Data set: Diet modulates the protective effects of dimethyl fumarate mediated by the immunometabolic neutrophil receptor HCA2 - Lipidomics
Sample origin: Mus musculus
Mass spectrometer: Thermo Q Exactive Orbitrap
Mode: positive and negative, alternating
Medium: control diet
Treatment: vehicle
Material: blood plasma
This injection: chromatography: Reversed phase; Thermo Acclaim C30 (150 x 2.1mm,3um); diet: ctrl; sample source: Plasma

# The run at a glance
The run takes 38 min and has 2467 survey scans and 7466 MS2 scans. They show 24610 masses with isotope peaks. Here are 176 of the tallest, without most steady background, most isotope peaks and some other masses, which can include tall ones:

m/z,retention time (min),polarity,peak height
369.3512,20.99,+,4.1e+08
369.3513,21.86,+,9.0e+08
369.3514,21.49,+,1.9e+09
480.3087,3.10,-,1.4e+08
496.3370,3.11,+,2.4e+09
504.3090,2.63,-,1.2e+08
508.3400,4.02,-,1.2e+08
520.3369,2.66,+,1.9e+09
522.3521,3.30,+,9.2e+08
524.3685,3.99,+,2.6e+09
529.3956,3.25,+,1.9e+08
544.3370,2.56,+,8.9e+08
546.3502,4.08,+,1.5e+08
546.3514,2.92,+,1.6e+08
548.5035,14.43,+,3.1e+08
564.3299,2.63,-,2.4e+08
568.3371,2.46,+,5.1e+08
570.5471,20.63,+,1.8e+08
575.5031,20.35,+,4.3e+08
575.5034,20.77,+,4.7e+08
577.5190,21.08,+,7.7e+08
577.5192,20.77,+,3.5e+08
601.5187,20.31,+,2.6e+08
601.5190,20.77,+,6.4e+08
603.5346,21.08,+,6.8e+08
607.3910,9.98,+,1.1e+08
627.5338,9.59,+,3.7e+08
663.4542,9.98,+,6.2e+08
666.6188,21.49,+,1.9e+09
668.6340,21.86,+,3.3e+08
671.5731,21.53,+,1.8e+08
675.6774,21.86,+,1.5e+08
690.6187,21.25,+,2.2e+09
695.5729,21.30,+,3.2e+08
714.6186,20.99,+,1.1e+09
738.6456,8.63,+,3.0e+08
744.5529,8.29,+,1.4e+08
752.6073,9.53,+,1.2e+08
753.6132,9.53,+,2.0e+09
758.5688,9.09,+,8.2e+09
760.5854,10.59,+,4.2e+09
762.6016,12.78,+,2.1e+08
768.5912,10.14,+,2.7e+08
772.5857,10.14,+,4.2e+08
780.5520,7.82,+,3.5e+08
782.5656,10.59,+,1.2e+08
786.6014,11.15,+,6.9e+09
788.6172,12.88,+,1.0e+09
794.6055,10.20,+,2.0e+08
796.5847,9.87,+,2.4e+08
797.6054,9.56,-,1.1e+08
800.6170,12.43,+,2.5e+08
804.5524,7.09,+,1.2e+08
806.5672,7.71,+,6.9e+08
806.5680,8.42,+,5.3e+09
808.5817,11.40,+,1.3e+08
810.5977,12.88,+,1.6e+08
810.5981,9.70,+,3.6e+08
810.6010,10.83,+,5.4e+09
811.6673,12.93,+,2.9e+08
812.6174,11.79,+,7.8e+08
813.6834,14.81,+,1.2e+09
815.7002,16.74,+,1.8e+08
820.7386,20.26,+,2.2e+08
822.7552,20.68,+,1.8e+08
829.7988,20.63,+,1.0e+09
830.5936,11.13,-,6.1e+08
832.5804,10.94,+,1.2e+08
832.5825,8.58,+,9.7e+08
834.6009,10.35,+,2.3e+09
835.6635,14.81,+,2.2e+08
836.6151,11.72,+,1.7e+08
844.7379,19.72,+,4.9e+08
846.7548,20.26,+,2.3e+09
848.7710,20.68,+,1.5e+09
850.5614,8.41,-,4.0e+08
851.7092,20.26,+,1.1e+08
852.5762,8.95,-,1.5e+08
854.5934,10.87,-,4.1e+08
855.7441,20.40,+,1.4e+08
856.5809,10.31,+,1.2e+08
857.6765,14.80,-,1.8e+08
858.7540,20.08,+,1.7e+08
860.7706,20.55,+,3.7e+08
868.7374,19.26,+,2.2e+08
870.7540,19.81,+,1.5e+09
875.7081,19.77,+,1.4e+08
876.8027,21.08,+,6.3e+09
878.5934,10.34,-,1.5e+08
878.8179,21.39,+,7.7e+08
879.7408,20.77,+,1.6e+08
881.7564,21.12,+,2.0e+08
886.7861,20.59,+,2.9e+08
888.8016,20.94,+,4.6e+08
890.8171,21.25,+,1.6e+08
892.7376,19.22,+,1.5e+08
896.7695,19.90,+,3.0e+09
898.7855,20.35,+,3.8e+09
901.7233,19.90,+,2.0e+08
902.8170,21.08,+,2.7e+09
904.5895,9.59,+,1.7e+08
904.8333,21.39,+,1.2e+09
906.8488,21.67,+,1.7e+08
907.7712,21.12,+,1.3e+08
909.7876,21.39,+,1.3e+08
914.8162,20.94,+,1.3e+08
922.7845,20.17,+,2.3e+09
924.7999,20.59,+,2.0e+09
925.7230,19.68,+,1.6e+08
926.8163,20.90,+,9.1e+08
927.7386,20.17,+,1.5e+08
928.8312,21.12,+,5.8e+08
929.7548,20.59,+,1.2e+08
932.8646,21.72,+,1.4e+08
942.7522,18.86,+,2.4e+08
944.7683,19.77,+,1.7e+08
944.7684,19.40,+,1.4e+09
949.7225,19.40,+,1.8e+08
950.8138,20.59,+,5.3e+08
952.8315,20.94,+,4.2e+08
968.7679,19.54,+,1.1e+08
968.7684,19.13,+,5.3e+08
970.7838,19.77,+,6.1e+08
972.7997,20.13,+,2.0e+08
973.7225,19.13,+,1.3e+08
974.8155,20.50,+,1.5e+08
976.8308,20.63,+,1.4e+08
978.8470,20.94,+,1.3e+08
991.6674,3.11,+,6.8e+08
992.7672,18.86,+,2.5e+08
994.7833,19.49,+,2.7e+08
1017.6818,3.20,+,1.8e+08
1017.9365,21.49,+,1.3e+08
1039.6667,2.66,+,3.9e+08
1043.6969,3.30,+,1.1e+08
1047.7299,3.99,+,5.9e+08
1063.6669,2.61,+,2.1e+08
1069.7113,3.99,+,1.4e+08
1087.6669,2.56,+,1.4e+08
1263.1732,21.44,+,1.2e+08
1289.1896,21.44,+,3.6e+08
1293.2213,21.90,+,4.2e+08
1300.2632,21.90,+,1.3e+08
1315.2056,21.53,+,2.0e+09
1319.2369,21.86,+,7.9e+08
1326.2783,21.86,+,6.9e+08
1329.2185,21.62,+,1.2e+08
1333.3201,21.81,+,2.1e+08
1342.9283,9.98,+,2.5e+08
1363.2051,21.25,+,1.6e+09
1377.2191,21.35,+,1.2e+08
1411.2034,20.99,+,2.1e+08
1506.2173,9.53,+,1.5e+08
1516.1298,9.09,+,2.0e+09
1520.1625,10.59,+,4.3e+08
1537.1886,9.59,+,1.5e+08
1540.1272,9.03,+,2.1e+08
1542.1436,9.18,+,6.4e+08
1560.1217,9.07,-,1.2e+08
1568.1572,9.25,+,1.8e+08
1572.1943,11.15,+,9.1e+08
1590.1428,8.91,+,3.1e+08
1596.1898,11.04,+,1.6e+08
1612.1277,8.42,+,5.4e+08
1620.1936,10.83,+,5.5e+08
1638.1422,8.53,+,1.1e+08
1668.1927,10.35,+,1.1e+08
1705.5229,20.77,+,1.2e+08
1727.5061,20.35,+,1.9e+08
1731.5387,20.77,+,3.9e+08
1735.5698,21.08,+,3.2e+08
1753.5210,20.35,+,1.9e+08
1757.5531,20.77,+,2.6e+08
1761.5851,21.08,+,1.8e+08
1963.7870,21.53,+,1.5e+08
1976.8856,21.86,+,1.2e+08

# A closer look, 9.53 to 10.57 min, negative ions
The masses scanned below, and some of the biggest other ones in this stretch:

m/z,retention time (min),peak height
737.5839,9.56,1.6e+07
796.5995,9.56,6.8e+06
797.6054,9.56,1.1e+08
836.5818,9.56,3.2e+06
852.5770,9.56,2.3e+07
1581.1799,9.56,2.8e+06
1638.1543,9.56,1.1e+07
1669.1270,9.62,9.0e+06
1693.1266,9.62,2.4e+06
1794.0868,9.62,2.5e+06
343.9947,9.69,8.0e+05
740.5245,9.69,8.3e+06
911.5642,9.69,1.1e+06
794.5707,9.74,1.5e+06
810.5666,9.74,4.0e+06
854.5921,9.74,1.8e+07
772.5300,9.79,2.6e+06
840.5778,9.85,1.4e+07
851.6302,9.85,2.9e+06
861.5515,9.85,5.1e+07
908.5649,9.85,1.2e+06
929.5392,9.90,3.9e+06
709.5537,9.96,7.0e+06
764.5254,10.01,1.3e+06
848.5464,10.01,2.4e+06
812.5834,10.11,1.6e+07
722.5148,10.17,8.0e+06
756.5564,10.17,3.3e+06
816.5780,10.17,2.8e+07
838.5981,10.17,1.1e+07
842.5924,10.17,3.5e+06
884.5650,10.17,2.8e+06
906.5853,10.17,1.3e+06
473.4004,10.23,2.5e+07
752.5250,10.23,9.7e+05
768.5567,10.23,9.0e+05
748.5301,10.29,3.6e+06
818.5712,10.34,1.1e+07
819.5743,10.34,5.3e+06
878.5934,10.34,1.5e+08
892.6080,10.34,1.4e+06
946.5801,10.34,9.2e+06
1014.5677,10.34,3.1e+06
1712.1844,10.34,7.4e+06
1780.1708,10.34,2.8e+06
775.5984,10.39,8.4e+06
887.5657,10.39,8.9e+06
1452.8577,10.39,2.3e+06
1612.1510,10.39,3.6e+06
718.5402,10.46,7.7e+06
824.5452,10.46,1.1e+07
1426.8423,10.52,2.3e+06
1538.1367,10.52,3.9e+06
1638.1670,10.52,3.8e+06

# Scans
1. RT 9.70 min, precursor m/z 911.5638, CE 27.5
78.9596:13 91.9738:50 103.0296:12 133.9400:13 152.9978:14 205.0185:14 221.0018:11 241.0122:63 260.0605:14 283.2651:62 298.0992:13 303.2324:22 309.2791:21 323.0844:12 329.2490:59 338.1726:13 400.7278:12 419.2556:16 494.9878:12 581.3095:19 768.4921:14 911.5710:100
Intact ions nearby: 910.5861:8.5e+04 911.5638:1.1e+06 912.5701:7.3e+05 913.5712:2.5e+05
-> [M-H]- of PI 40:5, C49H85O13P (rule-based lipid annotation). Sum composition; the individual chains are not resolved.
Fragment ions:
911.5710 C49H84O13P- (precursor)
768.4921 C42H73O10P-•
581.3095 C27H50O11P-
419.2556 C21H40O6P-
338.1726 C18H26O6-•
329.2490 C22H33O2-
309.2791 C20H37O2-
303.2324 C20H31O2-
283.2651 C18H35O2-
260.0605 C14H13O3P-•
241.0122 C6H10O8P-
221.0018 C10H6O4P-
78.9596 O3P-

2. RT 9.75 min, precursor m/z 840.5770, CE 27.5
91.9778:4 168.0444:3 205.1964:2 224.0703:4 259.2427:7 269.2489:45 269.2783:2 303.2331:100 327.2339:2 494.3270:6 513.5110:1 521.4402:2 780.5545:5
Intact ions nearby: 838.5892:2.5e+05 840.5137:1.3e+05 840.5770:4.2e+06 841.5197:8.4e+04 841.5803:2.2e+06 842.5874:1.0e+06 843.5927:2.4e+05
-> PC 17:0_20:4, C45H82NO8P, [M+HCOO]-; phosphatidylcholine by its class-specific fragments.
Fragment ions:
780.5545 C44H79NO8P- (loss of C2H4O2)
494.3270 C24H49NO7P-
303.2331 C20H31O2-
269.2489 C17H33O2-
259.2427 C19H31-
224.0703 C7H15NO5P-

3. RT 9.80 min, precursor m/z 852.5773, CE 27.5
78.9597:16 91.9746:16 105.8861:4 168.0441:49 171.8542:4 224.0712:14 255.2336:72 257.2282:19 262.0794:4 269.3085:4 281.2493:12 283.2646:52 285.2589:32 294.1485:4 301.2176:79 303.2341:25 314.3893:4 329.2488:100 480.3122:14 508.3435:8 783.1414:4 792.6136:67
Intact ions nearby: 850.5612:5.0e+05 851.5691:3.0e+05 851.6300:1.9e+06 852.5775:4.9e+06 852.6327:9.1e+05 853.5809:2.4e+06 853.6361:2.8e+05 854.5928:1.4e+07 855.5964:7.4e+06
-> Ion C47H83NO10P-, likely [M+HCOO]- of C46H82NO8P; structure open. Confidence 0.93. Likely class: Glycerophospholipids.
Fragment ions:
508.3435 C25H51NO7P-
480.3122 C23H47NO7P-
329.2488 C22H33O2-
303.2341 C20H31O2-
301.2176 C20H29O2-
285.2589 C21H33-
283.2646 C18H35O2-
281.2493 C18H33O2-
257.2282 C19H29-
255.2336 C16H31O2-
168.0441 C4H11NO4P-
78.9597 O3P-

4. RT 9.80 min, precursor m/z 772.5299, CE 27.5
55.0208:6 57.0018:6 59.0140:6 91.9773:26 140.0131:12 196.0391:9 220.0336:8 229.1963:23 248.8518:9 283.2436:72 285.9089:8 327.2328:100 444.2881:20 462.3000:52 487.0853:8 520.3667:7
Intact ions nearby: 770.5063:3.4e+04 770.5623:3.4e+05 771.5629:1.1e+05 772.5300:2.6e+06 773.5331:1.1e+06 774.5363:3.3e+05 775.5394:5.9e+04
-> The ion is C45H75NO7P-. Confidence 1.00. Likely class: Glycerophospholipids.
Fragment ions:
444.2881 C23H43NO5P-
283.2436 C21H31-
229.1963 C17H25-
196.0391 C5H11NO5P-
140.0131 C2H7NO4P-
59.0140 C2H3O2-

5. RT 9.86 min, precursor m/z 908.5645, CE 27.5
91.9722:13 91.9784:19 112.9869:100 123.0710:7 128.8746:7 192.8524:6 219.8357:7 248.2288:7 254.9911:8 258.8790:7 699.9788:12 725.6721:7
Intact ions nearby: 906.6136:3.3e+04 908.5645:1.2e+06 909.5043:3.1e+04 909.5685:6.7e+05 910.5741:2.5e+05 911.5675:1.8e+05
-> Comes out with scan 2, and the two masses fit one molecule, C45H82NO8P, as [M+HCOO]- there and [M+HCOO+HCOONa]- here. The ion is then C47H84NNaO12P-.
Fragment ions:
112.9869 C2H2NaO4-

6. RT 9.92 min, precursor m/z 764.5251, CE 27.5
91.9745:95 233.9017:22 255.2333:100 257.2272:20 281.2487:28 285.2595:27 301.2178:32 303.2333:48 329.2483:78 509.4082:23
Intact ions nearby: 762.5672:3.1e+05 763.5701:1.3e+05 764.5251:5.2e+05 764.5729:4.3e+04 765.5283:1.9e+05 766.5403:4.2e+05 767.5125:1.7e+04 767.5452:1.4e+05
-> Ion C43H75NO8P-, likely [M-H]- of C43H76NO8P; structure open. Confidence 0.91. Likely class: Glycerophospholipids.
Fragment ions:
329.2483 C22H33O2-
303.2333 C20H31O2-
301.2178 C20H29O2-
285.2595 C21H33-
281.2487 C18H33O2-
257.2272 C19H29-
255.2333 C16H31O2-

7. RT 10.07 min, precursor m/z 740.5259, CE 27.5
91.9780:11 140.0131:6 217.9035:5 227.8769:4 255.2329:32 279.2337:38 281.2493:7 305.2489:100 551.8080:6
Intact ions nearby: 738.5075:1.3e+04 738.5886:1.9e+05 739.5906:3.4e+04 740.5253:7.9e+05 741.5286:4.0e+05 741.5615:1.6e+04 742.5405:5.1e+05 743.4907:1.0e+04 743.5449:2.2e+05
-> Fragments are those of a phosphatidylethanolamine. Mass fits PE 16:0_20:3, C41H76NO8P, as [M-H]-. Chain lengths come from the fragments; sn-positions and double-bond positions are open.
Fragment ions:
305.2489 C20H33O2-
281.2493 C18H33O2-
279.2337 C18H31O2-
255.2329 C16H31O2-
140.0131 C2H7NO4P-

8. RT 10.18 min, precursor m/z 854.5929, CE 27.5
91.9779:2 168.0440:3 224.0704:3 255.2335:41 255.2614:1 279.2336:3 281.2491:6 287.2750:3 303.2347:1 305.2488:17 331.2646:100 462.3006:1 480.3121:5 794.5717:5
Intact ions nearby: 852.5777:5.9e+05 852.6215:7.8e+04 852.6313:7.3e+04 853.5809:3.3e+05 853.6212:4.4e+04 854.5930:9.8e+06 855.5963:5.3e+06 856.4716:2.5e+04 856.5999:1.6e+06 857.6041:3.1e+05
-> PC 16:0_22:4, C46H84NO8P, [M+HCOO]-; phosphatidylcholine by its class-specific fragments.
Fragment ions:
794.5717 C45H81NO8P- (loss of C2H4O2)
480.3121 C23H47NO7P-
331.2646 C22H35O2-
305.2488 C20H33O2-
281.2491 C18H33O2-
255.2335 C16H31O2-

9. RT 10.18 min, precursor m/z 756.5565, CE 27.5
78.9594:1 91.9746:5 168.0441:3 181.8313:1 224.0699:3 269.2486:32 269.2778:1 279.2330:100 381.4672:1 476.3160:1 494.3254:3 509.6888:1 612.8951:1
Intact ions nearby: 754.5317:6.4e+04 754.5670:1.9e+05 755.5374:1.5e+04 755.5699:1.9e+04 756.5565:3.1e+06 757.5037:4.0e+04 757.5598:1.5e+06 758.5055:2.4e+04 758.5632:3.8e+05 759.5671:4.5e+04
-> Ion C42H79NO8P-, likely [M-H]- of C42H80NO8P; structure open. Confidence 0.97.
Fragment ions:
279.2330 C18H31O2-
269.2486 C17H33O2-

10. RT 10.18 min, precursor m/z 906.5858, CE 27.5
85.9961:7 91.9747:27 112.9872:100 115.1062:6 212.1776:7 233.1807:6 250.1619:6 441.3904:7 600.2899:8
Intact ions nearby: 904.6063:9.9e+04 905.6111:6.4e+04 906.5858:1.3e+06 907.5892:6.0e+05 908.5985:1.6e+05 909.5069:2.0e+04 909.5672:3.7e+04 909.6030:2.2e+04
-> The ion is C48H86NNaO11P-. Another ion of the same compound would help confirm this. Confidence 0.97.
Fragment ions:
600.2899 C27H48NNaO10P-
250.1619 C18H20N-
112.9872 C2H2NaO4-

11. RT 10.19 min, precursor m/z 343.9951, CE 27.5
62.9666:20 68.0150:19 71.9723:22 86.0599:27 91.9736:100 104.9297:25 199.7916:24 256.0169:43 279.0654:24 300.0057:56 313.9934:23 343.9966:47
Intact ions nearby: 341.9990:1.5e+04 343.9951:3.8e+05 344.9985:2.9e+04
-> Precursor loses CO2 to 300.0057. Fragments with one fitting formula: 68.0150 C3H2NO-. Formula candidates: C7H11N3O9PS-, score 0.09. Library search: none.

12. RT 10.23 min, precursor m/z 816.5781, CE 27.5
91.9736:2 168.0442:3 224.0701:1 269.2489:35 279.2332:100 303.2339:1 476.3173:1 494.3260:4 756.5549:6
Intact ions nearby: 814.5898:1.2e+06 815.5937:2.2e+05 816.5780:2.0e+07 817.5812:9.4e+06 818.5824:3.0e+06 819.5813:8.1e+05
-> Level 3: PC 17:0_18:2 | C43H82NO8P | [M+HCOO]-.
Fragment ions:
756.5549 C42H79NO8P- (loss of C2H4O2)
279.2332 C18H31O2-
269.2489 C17H33O2-

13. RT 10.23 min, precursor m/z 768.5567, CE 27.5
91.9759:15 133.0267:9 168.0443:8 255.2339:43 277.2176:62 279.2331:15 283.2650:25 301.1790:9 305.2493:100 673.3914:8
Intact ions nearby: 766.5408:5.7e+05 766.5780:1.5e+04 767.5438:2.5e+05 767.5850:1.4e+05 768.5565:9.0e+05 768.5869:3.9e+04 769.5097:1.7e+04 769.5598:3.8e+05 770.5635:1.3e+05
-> Ion C43H79NO8P-, likely [M-H]- of C43H80NO8P; structure open. Confidence 0.96. Likely class: Glycerophospholipids.
Fragment ions:
305.2493 C20H33O2-
301.1790 C12H30O6P-
283.2650 C18H35O2-
279.2331 C18H31O2-
277.2176 C18H29O2-
255.2339 C16H31O2-
168.0443 C4H11NO4P-
Structure candidates for C43H80NO8P [M-H]-, most likely first:
28% PE-NMe2(16:0/20:3(5Z,8Z,11Z)), CCCCCCCCC=CCC=CCC=CCCCC(=O)OC(COC(=O)CCCCCCCCCCCCCCC)COP(=O)(O)OCCN(C)C
12% PE-NMe2(20:3(8Z,11Z,14Z)/16:0), CCCCCC=CCC=CCC=CCCCCCCC(=O)OCC(COP(=O)(O)OCCN(C)C)OC(=O)CCCCCCCCCCCCCCC
4% PE-NMe2(18:3(6Z,9Z,12Z)/18:0), CCCCCC=CCC=CCC=CCCCCC(=O)OCC(COP(=O)(O)OCCN(C)C)OC(=O)CCCCCCCCCCCCCCCCC
56% other

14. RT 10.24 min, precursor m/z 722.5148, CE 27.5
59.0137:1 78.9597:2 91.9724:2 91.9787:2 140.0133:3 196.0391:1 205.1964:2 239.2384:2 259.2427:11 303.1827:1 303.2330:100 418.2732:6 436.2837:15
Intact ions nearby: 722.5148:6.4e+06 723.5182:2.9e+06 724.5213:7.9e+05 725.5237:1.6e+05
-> Ion C41H73NO7P-, likely [M-H]- of C41H74NO7P; structure open. Confidence 1.00. Likely class: Glycerophospholipids.
Fragment ions:
436.2837 C21H43NO6P-
418.2732 C21H41NO5P-
303.2330 C20H31O2-
259.2427 C19H31-

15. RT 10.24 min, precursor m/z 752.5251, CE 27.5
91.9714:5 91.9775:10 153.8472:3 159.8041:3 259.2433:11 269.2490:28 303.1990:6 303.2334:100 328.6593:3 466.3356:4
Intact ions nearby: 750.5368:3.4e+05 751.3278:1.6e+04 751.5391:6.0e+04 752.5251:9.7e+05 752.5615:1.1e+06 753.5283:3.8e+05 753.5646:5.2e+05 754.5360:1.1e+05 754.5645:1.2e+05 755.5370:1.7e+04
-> Ion C42H75NO8P-, likely [M-H]- of C42H76NO8P; structure open. Confidence 0.97. Likely class: Glycerophospholipids.
Fragment ions:
303.2334 C20H31O2-
303.1990 C19H27O3-
269.2490 C17H33O2-
259.2433 C19H31-

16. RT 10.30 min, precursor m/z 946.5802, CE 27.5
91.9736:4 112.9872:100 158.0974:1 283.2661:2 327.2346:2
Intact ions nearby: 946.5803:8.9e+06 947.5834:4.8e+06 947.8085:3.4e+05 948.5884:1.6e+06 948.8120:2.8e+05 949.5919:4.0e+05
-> The ion is C50H86NNaO12P-. Another ion of the same compound would help confirm this. Confidence 0.98.
Fragment ions:
112.9872 C4HO4-

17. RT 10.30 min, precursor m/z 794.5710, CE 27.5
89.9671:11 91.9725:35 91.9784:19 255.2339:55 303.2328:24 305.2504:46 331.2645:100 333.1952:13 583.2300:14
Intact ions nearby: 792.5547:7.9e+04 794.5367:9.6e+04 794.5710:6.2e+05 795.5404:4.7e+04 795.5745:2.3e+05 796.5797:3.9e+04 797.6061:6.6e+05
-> Ion C45H81NO8P-, likely [M-H]- of C45H82NO8P; structure open. Confidence 0.97. Likely class: Glycerophospholipids.
Fragment ions:
331.2645 C22H35O2-
305.2504 C20H33O2-
303.2328 C20H31O2-
255.2339 C16H31O2-
Structure candidates for C45H82NO8P [M-H]-, most likely first:
14% PE-NMe2(22:4(7Z,10Z,13Z,16Z)/16:0), CCCCCC=CCC=CCC=CCC=CCCCCCC(=O)OCC(COP(=O)(O)OCCN(C)C)OC(=O)CCCCCCCCCCCCCCC
14% PE-NMe2(16:0/22:4(7Z,10Z,13Z,16Z)), CCCCCC=CCC=CCC=CCC=CCCCCCC(=O)OC(COC(=O)CCCCCCCCCCCCCCC)COP(=O)(O)OCCN(C)C
4% PE-NMe2(18:1(11Z)/20:3(8Z,11Z,14Z)), CCCCCC=CCC=CCC=CCCCCCCC(=O)OC(COC(=O)CCCCCCCCCC=CCCCCCC)COP(=O)(O)OCCN(C)C
4% PE-NMe2(20:3(8Z,11Z,14Z)/18:1(9Z)), CCCCCC=CCC=CCC=CCCCCCCC(=O)OCC(COP(=O)(O)OCCN(C)C)OC(=O)CCCCCCCC=CCCCCCCCC
64% other

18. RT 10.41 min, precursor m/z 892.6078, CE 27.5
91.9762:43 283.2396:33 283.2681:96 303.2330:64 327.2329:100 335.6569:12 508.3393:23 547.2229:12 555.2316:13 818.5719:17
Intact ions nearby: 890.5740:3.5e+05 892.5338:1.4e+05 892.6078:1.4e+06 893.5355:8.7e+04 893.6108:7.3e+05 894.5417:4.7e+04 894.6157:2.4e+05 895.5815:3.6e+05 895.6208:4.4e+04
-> PC 18:0_22:6, C48H84NO8P, [M+CH3COO]-; phosphatidylcholine by its class-specific fragments. Double-bond positions are not determined.
Fragment ions:
818.5719 C47H81NO8P- (loss of C3H6O2)
508.3393 C25H51NO7P-
303.2330 C20H31O2-

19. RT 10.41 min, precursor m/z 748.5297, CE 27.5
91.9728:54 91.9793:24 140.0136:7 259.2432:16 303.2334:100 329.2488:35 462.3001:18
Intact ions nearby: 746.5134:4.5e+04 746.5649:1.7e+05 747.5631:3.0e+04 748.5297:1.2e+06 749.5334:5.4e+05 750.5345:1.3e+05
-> Ion C43H75NO7P-, likely [M-H]- of C43H76NO7P; structure open. Confidence 0.98. Likely class: Glycerophospholipids.
Fragment ions:
462.3001 C23H45NO6P-
329.2488 C22H33O2-
303.2334 C20H31O2-
259.2432 C19H31-

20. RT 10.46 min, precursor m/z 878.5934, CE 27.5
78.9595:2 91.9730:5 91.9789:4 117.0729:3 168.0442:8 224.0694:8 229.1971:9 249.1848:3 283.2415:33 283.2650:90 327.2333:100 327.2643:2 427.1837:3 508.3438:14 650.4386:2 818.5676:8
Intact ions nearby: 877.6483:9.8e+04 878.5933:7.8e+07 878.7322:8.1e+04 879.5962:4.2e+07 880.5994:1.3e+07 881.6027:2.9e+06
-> Appears at about the same time as scan 18, and together they fit one molecule, C48H84NO8P, as [M+CH3COO]- there and [M+HCOO]- here. Lipid: PC 18:0_22:6 (C48H84NO8P, [M+HCOO]-).
Fragment ions:
818.5676 C47H81NO8P- (loss of C2H4O2)
283.2650 C18H35O2-
229.1971 C17H25-
224.0694 C7H15NO5P-
168.0442 C4H11NO4P-

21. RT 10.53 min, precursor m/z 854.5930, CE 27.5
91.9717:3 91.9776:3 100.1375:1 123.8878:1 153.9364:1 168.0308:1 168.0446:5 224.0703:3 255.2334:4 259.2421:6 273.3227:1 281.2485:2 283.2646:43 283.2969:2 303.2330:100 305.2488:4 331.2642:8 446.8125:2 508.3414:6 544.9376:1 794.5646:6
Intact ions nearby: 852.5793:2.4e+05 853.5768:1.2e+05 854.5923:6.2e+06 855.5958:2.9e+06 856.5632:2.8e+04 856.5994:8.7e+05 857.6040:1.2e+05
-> The ion is C47H85NO10P-. Confidence 1.00.
Fragment ions:
508.3414 C25H51NO7P-
331.2642 C22H35O2-
305.2488 C20H33O2-
303.2330 C20H31O2-
283.2646 C18H35O2-
259.2421 C19H31-
168.0446 C4H11NO4P-

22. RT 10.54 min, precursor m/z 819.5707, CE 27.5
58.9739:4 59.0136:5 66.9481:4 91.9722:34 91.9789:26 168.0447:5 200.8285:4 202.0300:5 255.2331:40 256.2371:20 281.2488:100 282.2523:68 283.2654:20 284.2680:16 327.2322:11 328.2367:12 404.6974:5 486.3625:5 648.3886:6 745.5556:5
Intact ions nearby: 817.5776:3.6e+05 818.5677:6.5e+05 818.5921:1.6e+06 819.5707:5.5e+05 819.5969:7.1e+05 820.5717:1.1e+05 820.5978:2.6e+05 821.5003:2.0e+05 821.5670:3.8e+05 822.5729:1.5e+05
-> Ion formula probably C47H81NO8P-. What was isolated is the M+1 isotope of that ion. The spectrum may be mixed.

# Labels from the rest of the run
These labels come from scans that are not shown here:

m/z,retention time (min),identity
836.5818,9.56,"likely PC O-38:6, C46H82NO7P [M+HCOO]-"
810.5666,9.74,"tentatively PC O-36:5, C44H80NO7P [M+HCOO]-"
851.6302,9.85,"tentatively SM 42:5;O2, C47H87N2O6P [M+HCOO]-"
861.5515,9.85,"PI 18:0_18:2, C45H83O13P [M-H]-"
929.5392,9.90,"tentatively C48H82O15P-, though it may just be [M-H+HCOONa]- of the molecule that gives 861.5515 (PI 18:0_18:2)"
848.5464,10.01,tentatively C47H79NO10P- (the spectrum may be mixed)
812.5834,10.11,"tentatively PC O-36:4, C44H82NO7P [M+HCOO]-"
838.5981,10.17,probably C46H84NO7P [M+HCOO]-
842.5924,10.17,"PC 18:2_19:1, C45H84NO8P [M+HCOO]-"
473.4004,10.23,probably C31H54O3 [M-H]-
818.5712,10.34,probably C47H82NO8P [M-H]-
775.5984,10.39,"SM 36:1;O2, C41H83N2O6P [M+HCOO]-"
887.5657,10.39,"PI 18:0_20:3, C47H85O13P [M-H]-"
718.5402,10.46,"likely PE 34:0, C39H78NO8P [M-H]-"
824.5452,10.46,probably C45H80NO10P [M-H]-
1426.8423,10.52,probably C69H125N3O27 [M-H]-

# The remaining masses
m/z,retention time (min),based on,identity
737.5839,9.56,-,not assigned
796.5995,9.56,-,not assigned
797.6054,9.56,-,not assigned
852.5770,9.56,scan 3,probably C46H82NO8P [M+HCOO]-
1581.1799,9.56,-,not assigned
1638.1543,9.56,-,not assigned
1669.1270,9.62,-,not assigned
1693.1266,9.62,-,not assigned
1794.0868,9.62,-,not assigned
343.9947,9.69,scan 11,not assigned
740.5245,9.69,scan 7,"PE 16:0_20:3, C41H76NO8P [M-H]-"
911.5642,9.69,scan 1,"PI 40:5, C49H85O13P [M-H]-"
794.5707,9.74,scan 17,probably C45H82NO8P [M-H]-
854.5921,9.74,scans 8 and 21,"PC 16:0_22:4, C46H84NO8P [M+HCOO]-"
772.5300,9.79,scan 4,C45H75NO7P-
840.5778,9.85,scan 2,"PC 17:0_20:4, C45H82NO8P [M+HCOO]-"
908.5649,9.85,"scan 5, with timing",probably [M+HCOO+HCOONa]- of the molecule that gives 840.5778 (PC 17:0_20:4)
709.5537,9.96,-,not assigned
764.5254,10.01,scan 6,probably C43H76NO8P [M-H]-
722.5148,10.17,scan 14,probably C41H74NO7P [M-H]-
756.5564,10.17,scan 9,probably C42H80NO8P [M-H]-
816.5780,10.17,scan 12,"PC 17:0_18:2, C43H82NO8P [M+HCOO]-"
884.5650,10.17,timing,probably [M+HCOO+HCOONa]- of the molecule that gives 816.5780 (PC 17:0_18:2)
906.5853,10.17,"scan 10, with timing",probably [M+HCOO+HCOONa]- of the molecule that gives 838.5981 (C46H84NO7P)
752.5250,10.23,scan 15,probably C42H76NO8P [M-H]-
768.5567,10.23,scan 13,probably C43H80NO8P [M-H]-
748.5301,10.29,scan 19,probably C43H76NO7P [M-H]-
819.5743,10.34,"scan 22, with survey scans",probably an isotope peak of 818.5712
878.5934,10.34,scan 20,"PC 18:0_22:6, C48H84NO8P [M+HCOO]-"
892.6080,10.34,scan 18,"PC 18:0_22:6, C48H84NO8P [M+CH3COO]-"
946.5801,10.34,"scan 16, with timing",probably [M+HCOO+HCOONa]- of the molecule that gives 878.5934 (PC 18:0_22:6)
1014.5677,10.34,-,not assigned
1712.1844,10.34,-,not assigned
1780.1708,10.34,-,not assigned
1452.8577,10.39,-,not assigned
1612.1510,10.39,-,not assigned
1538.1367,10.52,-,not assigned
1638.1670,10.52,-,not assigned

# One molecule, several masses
- At 9.85 min, 2 masses probably come from one molecule, PC 17:0_20:4 (C45H82NO8P): 840.5778 [M+HCOO]- and 908.5649 [M+HCOO+HCOONa]-.
- At 10.17 min, 2 masses probably come from one molecule, PC 17:0_18:2 (C43H82NO8P): 816.5780 [M+HCOO]- and 884.5650 [M+HCOO+HCOONa]-.
- At 10.17 min, 2 masses probably come from one molecule, C46H84NO7P: 838.5981 [M+HCOO]- and 906.5853 [M+HCOO+HCOONa]-.
- At 10.34 min, 2 masses probably come from one molecule, PC 18:0_22:6 (C48H84NO8P): 878.5934 [M+HCOO]- and 946.5801 [M+HCOO+HCOONa]-.